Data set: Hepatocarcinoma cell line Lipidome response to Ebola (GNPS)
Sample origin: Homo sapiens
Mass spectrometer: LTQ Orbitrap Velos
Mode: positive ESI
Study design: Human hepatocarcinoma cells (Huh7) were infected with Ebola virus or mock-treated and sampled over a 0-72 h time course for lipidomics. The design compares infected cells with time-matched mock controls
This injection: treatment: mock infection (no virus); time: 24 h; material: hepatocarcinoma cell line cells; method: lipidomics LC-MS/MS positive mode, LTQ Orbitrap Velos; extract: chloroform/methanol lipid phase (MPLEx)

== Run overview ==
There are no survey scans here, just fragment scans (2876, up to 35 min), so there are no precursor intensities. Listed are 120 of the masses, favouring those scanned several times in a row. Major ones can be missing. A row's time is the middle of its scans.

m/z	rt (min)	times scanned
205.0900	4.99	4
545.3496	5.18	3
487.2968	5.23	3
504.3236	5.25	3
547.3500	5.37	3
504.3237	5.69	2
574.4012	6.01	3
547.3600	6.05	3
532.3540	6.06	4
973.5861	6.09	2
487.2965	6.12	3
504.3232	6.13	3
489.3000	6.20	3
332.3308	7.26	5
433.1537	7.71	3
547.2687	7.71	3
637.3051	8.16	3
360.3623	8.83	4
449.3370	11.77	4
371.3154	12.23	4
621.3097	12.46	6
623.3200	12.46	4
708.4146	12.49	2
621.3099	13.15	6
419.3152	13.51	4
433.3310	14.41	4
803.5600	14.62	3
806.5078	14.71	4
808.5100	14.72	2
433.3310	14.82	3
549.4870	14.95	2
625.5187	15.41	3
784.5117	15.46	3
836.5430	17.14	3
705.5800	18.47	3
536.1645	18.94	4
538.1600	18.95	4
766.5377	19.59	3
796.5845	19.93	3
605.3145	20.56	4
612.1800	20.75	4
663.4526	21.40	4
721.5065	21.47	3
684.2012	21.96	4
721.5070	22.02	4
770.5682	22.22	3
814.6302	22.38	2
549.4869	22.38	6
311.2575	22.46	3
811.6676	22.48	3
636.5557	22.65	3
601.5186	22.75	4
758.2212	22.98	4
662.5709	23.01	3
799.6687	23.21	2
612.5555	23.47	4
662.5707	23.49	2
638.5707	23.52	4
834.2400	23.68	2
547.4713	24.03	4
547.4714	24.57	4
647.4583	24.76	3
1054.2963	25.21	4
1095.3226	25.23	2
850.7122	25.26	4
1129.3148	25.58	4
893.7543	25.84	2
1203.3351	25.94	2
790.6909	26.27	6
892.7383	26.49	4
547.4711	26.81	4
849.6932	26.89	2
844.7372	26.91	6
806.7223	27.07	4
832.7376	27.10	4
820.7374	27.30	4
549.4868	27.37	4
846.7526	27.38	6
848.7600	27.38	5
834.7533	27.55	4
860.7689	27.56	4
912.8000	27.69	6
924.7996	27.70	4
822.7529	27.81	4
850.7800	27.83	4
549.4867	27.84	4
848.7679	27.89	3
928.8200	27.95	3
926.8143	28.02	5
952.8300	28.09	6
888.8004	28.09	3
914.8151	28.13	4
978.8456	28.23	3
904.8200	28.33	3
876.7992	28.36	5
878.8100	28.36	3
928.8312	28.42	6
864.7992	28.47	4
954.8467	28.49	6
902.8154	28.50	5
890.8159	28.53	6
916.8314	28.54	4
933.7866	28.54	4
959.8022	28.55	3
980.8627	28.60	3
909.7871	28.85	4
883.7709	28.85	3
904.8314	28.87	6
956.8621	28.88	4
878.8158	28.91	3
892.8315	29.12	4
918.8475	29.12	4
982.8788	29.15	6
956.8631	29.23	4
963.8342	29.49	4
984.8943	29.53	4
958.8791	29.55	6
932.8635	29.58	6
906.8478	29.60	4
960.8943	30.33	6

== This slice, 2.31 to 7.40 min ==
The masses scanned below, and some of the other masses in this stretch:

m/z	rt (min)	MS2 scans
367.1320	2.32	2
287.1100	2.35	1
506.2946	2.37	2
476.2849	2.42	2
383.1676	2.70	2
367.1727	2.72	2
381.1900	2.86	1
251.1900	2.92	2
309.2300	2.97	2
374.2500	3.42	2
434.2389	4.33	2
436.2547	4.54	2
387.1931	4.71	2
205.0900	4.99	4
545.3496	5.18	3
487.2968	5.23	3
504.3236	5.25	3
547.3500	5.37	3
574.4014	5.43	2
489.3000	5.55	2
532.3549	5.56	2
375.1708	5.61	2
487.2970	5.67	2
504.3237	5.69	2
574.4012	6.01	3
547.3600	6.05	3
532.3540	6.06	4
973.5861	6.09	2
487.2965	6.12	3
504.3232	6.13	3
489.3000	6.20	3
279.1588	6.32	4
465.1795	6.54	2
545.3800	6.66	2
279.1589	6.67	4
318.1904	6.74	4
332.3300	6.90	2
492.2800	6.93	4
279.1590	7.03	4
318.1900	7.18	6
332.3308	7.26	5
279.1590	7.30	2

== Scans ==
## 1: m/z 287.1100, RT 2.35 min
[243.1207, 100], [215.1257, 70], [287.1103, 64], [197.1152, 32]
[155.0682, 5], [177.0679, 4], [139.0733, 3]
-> Ion C11H20NaO7+, likely [M+Na]+ of C11H20O7; structure open.
Ranked candidates for C11H20O7 [M+Na]+: 9% O=C(O)C(=O)OCCCOCCCOCCCO (in silico) | 7% CC(O)COC(C)COC(C)COC(=O)C(=O)O (in silico) | 84% none of these
Peaks: 155.0682 C6H12NaO3+ | 197.1152 C9H18NaO3+ (C2H2O4 lost) | 215.1257 C9H20NaO4+ (C2O3 lost) | 243.1207 C10H20NaO5+ (CO2 lost) | 287.1103 C11H20NaO7+ (precursor)

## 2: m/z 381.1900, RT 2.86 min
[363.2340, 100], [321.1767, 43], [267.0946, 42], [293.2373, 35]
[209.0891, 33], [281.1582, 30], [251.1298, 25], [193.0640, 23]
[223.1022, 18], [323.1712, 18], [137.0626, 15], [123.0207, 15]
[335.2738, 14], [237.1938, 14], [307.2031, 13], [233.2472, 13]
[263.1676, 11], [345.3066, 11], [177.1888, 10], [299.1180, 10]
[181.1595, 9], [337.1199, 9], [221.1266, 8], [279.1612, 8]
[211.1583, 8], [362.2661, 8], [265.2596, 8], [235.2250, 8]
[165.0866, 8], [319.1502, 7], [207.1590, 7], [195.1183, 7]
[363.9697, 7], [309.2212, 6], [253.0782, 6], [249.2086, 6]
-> Best ion formula, uncertain: C20H29O7+. Much of the strong signal is not assigned to this ion.

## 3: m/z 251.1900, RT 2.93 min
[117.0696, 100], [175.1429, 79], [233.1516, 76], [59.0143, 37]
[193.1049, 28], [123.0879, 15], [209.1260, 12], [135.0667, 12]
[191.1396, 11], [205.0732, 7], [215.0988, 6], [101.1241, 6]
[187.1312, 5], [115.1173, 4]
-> Formula: undetermined. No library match.

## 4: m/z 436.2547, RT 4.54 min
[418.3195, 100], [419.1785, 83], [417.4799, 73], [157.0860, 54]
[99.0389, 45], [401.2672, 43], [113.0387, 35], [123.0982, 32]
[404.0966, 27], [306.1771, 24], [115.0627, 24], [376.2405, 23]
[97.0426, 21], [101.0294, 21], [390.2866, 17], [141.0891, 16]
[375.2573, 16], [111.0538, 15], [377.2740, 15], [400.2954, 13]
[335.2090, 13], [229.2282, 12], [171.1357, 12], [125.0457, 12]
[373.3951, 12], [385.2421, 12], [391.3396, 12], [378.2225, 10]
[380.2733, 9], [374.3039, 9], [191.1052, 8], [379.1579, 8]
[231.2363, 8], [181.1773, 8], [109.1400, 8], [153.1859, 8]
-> Low-mass fragments fit 157.0860 C8H13O3+, 113.0387 C9H5+. Formula: undetermined. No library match.

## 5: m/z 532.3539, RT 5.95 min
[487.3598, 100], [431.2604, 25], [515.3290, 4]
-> Ranked ion formulas (unconfirmed): C30H50N3O3S+, score 0.19. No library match.

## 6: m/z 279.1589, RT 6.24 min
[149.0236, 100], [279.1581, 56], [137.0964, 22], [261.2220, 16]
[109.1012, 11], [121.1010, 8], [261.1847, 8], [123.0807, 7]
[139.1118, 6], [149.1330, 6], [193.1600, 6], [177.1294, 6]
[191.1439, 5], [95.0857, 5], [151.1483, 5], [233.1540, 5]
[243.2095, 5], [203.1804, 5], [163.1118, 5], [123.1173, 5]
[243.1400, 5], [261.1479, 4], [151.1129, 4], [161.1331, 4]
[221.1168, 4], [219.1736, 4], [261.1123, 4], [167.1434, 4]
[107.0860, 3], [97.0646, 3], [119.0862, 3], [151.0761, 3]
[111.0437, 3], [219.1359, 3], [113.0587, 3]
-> Ion C16H23O4+, likely [M+H]+ of C16H22O4; structure open.
Peaks: 95.0857 C7H11+ | 109.1012 C8H13+ | 121.1010 C9H13+ | 123.0807 C8H11O+ | 123.1173 C9H15+ | 137.0964 C9H13O+ | 139.1118 C9H15O+ | 149.0236 C8H5O3+ | 149.1330 C11H17+ | 151.1483 C11H19+ | 161.1331 C12H17+ | 163.1118 C11H15O+ | 191.1439 C13H19O+ (C3H4O3 lost) | 221.1168 C13H17O3+ (C3H6O lost) | 233.1540 C15H21O2+ (CH2O2 lost) | 261.1479 C16H21O3+ (H2O lost) | 279.1581 C16H23O4+ (precursor)

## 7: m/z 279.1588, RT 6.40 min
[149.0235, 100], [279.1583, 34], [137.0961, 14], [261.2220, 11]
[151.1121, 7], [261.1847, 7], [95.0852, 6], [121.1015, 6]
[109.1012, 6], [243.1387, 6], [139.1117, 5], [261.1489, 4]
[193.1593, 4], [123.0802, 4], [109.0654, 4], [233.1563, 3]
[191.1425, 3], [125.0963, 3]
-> Ion C16H23O4+, likely [M+H]+ of C16H22O4; structure open. Class: Benzene and substituted derivatives.
Peaks: 95.0852 C7H11+ | 109.1012 C8H13+ | 121.1015 C9H13+ | 137.0961 C9H13O+ | 139.1117 C9H15O+ | 149.0235 C8H5O3+ | 151.1121 C10H15O+ | 193.1593 C13H21O+ (C3H2O3 lost) | 243.1387 C16H19O2+ (2 H2O lost) | 261.1489 C16H21O3+ (H2O lost) | 279.1583 C16H23O4+ (precursor)

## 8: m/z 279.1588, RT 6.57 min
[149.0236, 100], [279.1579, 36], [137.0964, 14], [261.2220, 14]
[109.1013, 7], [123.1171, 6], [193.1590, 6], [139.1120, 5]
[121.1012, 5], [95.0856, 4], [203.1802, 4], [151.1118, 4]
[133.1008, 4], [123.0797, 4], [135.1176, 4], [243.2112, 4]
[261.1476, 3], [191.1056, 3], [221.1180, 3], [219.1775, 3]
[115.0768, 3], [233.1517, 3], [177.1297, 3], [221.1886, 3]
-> Ion C16H23O4+, likely [M+H]+ of C16H22O4; structure open.
Peaks: 95.0856 C7H11+ | 109.1013 C8H13+ | 121.1012 C9H13+ | 123.1171 C9H15+ | 137.0964 C9H13O+ | 139.1120 C9H15O+ | 149.0236 C8H5O3+ | 193.1590 C13H21O+ (C3H2O3 lost) | 279.1579 C16H23O4+ (precursor)

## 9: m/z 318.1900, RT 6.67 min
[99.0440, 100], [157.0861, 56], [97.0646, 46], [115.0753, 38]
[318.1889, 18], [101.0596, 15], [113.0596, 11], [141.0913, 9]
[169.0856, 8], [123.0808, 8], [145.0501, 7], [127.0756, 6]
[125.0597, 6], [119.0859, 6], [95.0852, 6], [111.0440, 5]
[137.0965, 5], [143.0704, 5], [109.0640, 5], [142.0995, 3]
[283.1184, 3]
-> Composition C15H28NO6+; not identified further.
Peaks: 95.0852 C7H11+ | 97.0646 C6H9O+ | 99.0440 C5H7O2+ | 101.0596 C5H9O2+ | 109.0640 C7H9O+ | 111.0440 C6H7O2+ | 113.0596 C6H9O2+ | 115.0753 C6H11O2+ | 119.0859 C9H11+ | 123.0808 C8H11O+ | 125.0597 C7H9O2+ | 127.0756 C7H11O2+ | 137.0965 C9H13O+ | 141.0913 C8H13O2+ | 143.0704 C7H11O3+ | 145.0501 C6H9O4+ | 157.0861 C8H13O3+ | 169.0856 C9H13O3+ | 318.1889 C15H28NO6+ (precursor)

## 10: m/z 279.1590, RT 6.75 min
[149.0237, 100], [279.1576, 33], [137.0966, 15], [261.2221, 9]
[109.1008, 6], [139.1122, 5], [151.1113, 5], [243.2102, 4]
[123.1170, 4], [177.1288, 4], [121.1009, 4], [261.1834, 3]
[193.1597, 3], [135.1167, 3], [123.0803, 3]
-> Ion C16H23O4+, likely [M+H]+ of C16H22O4; structure open.
Peaks: 109.1008 C8H13+ | 137.0966 C9H13O+ | 139.1122 C9H15O+ | 149.0237 C8H5O3+ | 151.1113 C10H15O+ | 279.1576 C16H23O4+ (precursor)

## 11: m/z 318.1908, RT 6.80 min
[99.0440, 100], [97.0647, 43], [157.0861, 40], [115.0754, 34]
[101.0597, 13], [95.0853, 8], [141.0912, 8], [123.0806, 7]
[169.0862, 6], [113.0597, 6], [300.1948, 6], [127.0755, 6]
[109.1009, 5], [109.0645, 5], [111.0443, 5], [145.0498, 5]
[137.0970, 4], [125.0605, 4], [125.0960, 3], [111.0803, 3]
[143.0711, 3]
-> Composition C15H28NO6+; not identified further.
Peaks: 95.0853 C7H11+ | 97.0647 C6H9O+ | 99.0440 C5H7O2+ | 101.0597 C5H9O2+ | 109.0645 C7H9O+ | 109.1009 C8H13+ | 111.0443 C6H7O2+ | 113.0597 C6H9O2+ | 115.0754 C6H11O2+ | 123.0806 C8H11O+ | 127.0755 C7H11O2+ | 141.0912 C8H13O2+ | 145.0498 C6H9O4+ | 157.0861 C8H13O3+ | 169.0862 C9H13O3+

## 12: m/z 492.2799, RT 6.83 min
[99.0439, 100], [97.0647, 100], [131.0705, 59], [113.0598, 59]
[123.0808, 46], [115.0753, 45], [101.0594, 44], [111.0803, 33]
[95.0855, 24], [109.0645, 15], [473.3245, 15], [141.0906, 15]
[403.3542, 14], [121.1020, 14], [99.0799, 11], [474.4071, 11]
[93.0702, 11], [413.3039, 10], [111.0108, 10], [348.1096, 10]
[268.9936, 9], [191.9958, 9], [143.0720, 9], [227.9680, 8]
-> Composition C23H42NO10+; not identified further.
Peaks: 93.0702 C7H9+ | 95.0855 C7H11+ | 97.0647 C6H9O+ | 99.0439 C5H7O2+ | 99.0799 C6H11O+ | 101.0594 C5H9O2+ | 109.0645 C7H9O+ | 111.0803 C7H11O+ | 113.0598 C6H9O2+ | 115.0753 C6H11O2+ | 121.1020 C9H13+ | 123.0808 C8H11O+ | 131.0705 C6H11O3+ | 141.0906 C8H13O2+

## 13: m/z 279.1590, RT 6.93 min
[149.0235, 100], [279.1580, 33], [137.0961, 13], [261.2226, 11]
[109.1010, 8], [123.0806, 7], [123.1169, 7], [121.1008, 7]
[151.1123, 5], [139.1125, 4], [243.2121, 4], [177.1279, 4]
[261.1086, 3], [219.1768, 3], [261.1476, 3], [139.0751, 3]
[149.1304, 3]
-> Ion C16H23O4+, likely [M+H]+ of C16H22O4; structure open.
Ranked candidates for C16H22O4 [M+H]+: 9% Dibutyl phthalate, CCCCOC(=O)c1ccccc1C(=O)OCCCC | 3% Diisobutyl phthalate, CC(C)COC(=O)c1ccccc1C(=O)OCC(C)C | 3% Octyl hydrogen phthalate, CCCCCCCCOC(=O)c1ccccc1C(=O)O | 85% none of these
Peaks: 109.1010 C8H13+ | 121.1008 C9H13+ | 123.0806 C8H11O+ | 123.1169 C9H15+ | 137.0961 C9H13O+ | 139.1125 C9H15O+ | 149.0235 C8H5O3+ | 151.1123 C10H15O+ | 177.1279 C12H17O+ | 279.1580 C16H23O4+ (precursor)

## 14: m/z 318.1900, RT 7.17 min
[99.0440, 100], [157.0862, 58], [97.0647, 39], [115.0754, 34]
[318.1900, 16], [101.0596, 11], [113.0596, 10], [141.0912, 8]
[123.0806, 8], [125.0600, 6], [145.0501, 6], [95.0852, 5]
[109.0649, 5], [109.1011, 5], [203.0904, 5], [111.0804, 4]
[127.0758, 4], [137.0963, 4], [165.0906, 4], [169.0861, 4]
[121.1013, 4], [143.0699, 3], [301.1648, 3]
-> Composition C15H28NO6+; not identified further.
Peaks: 95.0852 C7H11+ | 97.0647 C6H9O+ | 99.0440 C5H7O2+ | 101.0596 C5H9O2+ | 109.0649 C7H9O+ | 109.1011 C8H13+ | 111.0804 C7H11O+ | 113.0596 C6H9O2+ | 115.0754 C6H11O2+ | 123.0806 C8H11O+ | 125.0600 C7H9O2+ | 127.0758 C7H11O2+ | 141.0912 C8H13O2+ | 145.0501 C6H9O4+ | 157.0862 C8H13O3+ | 318.1900 C15H28NO6+ (precursor)

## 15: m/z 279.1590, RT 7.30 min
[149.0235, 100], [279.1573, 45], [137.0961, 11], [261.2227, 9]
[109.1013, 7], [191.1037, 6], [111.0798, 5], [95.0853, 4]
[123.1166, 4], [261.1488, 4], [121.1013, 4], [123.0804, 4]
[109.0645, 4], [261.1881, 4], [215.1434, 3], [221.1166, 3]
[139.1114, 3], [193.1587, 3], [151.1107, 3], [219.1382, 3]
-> Ion C16H23O4+, likely [M+H]+ of C16H22O4; structure open.
Peaks: 95.0853 C7H11+ | 109.1013 C8H13+ | 111.0798 C7H11O+ | 123.1166 C9H15+ | 137.0961 C9H13O+ | 149.0235 C8H5O3+ | 279.1573 C16H23O4+ (precursor)

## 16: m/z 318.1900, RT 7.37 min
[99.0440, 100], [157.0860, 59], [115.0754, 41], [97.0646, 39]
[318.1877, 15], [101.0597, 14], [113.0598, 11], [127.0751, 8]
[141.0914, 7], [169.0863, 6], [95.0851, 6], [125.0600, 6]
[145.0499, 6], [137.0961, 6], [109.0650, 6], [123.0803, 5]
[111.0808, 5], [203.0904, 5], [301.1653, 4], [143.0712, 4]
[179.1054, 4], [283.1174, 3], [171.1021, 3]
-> Composition C15H28NO6+; not identified further.
Peaks: 95.0851 C7H11+ | 97.0646 C6H9O+ | 99.0440 C5H7O2+ | 101.0597 C5H9O2+ | 109.0650 C7H9O+ | 111.0808 C7H11O+ | 113.0598 C6H9O2+ | 115.0754 C6H11O2+ | 123.0803 C8H11O+ | 125.0600 C7H9O2+ | 127.0751 C7H11O2+ | 137.0961 C9H13O+ | 141.0914 C8H13O2+ | 145.0499 C6H9O4+ | 157.0860 C8H13O3+ | 169.0863 C9H13O3+ | 301.1653 C15H25O6+ (NH3 lost) | 318.1877 C15H28NO6+ (precursor)

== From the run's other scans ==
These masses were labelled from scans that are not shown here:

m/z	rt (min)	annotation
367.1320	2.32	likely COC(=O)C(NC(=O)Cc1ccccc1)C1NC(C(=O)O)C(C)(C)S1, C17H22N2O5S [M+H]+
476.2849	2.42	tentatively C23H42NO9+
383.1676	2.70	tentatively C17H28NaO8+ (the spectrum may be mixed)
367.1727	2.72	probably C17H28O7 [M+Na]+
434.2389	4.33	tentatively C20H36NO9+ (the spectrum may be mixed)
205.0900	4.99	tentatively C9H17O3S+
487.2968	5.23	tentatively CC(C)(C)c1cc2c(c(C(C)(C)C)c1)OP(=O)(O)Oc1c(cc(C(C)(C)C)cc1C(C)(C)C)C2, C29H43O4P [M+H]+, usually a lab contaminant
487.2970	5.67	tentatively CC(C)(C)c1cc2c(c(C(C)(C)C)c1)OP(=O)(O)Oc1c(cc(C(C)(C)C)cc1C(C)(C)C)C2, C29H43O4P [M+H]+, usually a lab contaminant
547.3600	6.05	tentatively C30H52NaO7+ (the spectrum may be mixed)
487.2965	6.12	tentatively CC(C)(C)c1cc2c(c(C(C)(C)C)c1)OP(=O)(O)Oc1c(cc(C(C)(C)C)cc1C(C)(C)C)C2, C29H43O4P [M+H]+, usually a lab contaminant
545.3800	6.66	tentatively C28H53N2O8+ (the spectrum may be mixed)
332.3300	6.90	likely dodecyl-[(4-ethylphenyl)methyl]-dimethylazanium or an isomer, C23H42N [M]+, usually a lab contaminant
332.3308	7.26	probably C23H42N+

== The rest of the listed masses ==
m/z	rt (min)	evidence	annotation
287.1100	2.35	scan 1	probably C11H20O7 [M+Na]+
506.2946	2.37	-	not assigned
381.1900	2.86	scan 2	tentatively C20H29O7+ (the spectrum may be mixed)
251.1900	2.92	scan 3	not assigned
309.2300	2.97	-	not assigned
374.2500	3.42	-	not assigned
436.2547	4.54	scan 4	not assigned
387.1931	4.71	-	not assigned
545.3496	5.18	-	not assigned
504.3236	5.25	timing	probably [M+NH4]+ of the molecule that gives 487.2968 (C29H43O4P), usually a lab contaminant
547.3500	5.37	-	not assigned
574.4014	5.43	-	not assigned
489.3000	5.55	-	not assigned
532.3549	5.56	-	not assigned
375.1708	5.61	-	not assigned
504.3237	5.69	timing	probably [M+NH4]+ of the molecule that gives 487.2970 (C29H43O4P), usually a lab contaminant
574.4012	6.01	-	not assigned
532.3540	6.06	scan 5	not assigned
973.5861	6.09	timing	probably [2M+H]+ of the molecule that gives 487.2965 (C29H43O4P), usually a lab contaminant
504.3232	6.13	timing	probably [M+NH4]+ of the molecule that gives 487.2965 (C29H43O4P), usually a lab contaminant
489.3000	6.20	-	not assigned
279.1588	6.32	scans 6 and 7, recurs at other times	probably C16H22O4 [M+H]+ (perhaps background, or a peak's tail)
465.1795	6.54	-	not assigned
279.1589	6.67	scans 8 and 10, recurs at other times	probably C16H22O4 [M+H]+ (perhaps background, or a peak's tail)
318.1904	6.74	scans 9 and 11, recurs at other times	C15H28NO6+ (perhaps background, or a peak's tail)
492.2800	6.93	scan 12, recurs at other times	C23H42NO10+ (perhaps background, or a peak's tail)
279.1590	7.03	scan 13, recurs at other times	probably C16H22O4 [M+H]+ (perhaps background, or a peak's tail)
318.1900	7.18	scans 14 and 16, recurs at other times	C15H28NO6+ (perhaps background, or a peak's tail)
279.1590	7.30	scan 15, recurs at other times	probably C16H22O4 [M+H]+ (perhaps background, or a peak's tail)

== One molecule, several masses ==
- At 5.23 min, 2 masses probably come from one molecule, tentatively CC(C)(C)c1cc2c(c(C(C)(C)C)c1)OP(=O)(O)Oc1c(cc(C(C)(C)C)cc1C(C)(C)C)C2 (C29H43O4P), usually a lab contaminant: 487.2968 [M+H]+ and 504.3236 [M+NH4]+.
- At 5.67 min, 2 masses probably come from one molecule, tentatively CC(C)(C)c1cc2c(c(C(C)(C)C)c1)OP(=O)(O)Oc1c(cc(C(C)(C)C)cc1C(C)(C)C)C2 (C29H43O4P), usually a lab contaminant: 487.2970 [M+H]+ and 504.3237 [M+NH4]+.
- At 6.12 min, 3 masses probably come from one molecule, tentatively CC(C)(C)c1cc2c(c(C(C)(C)C)c1)OP(=O)(O)Oc1c(cc(C(C)(C)C)cc1C(C)(C)C)C2 (C29H43O4P), usually a lab contaminant: 487.2965 [M+H]+, 504.3232 [M+NH4]+ and 973.5861 [2M+H]+.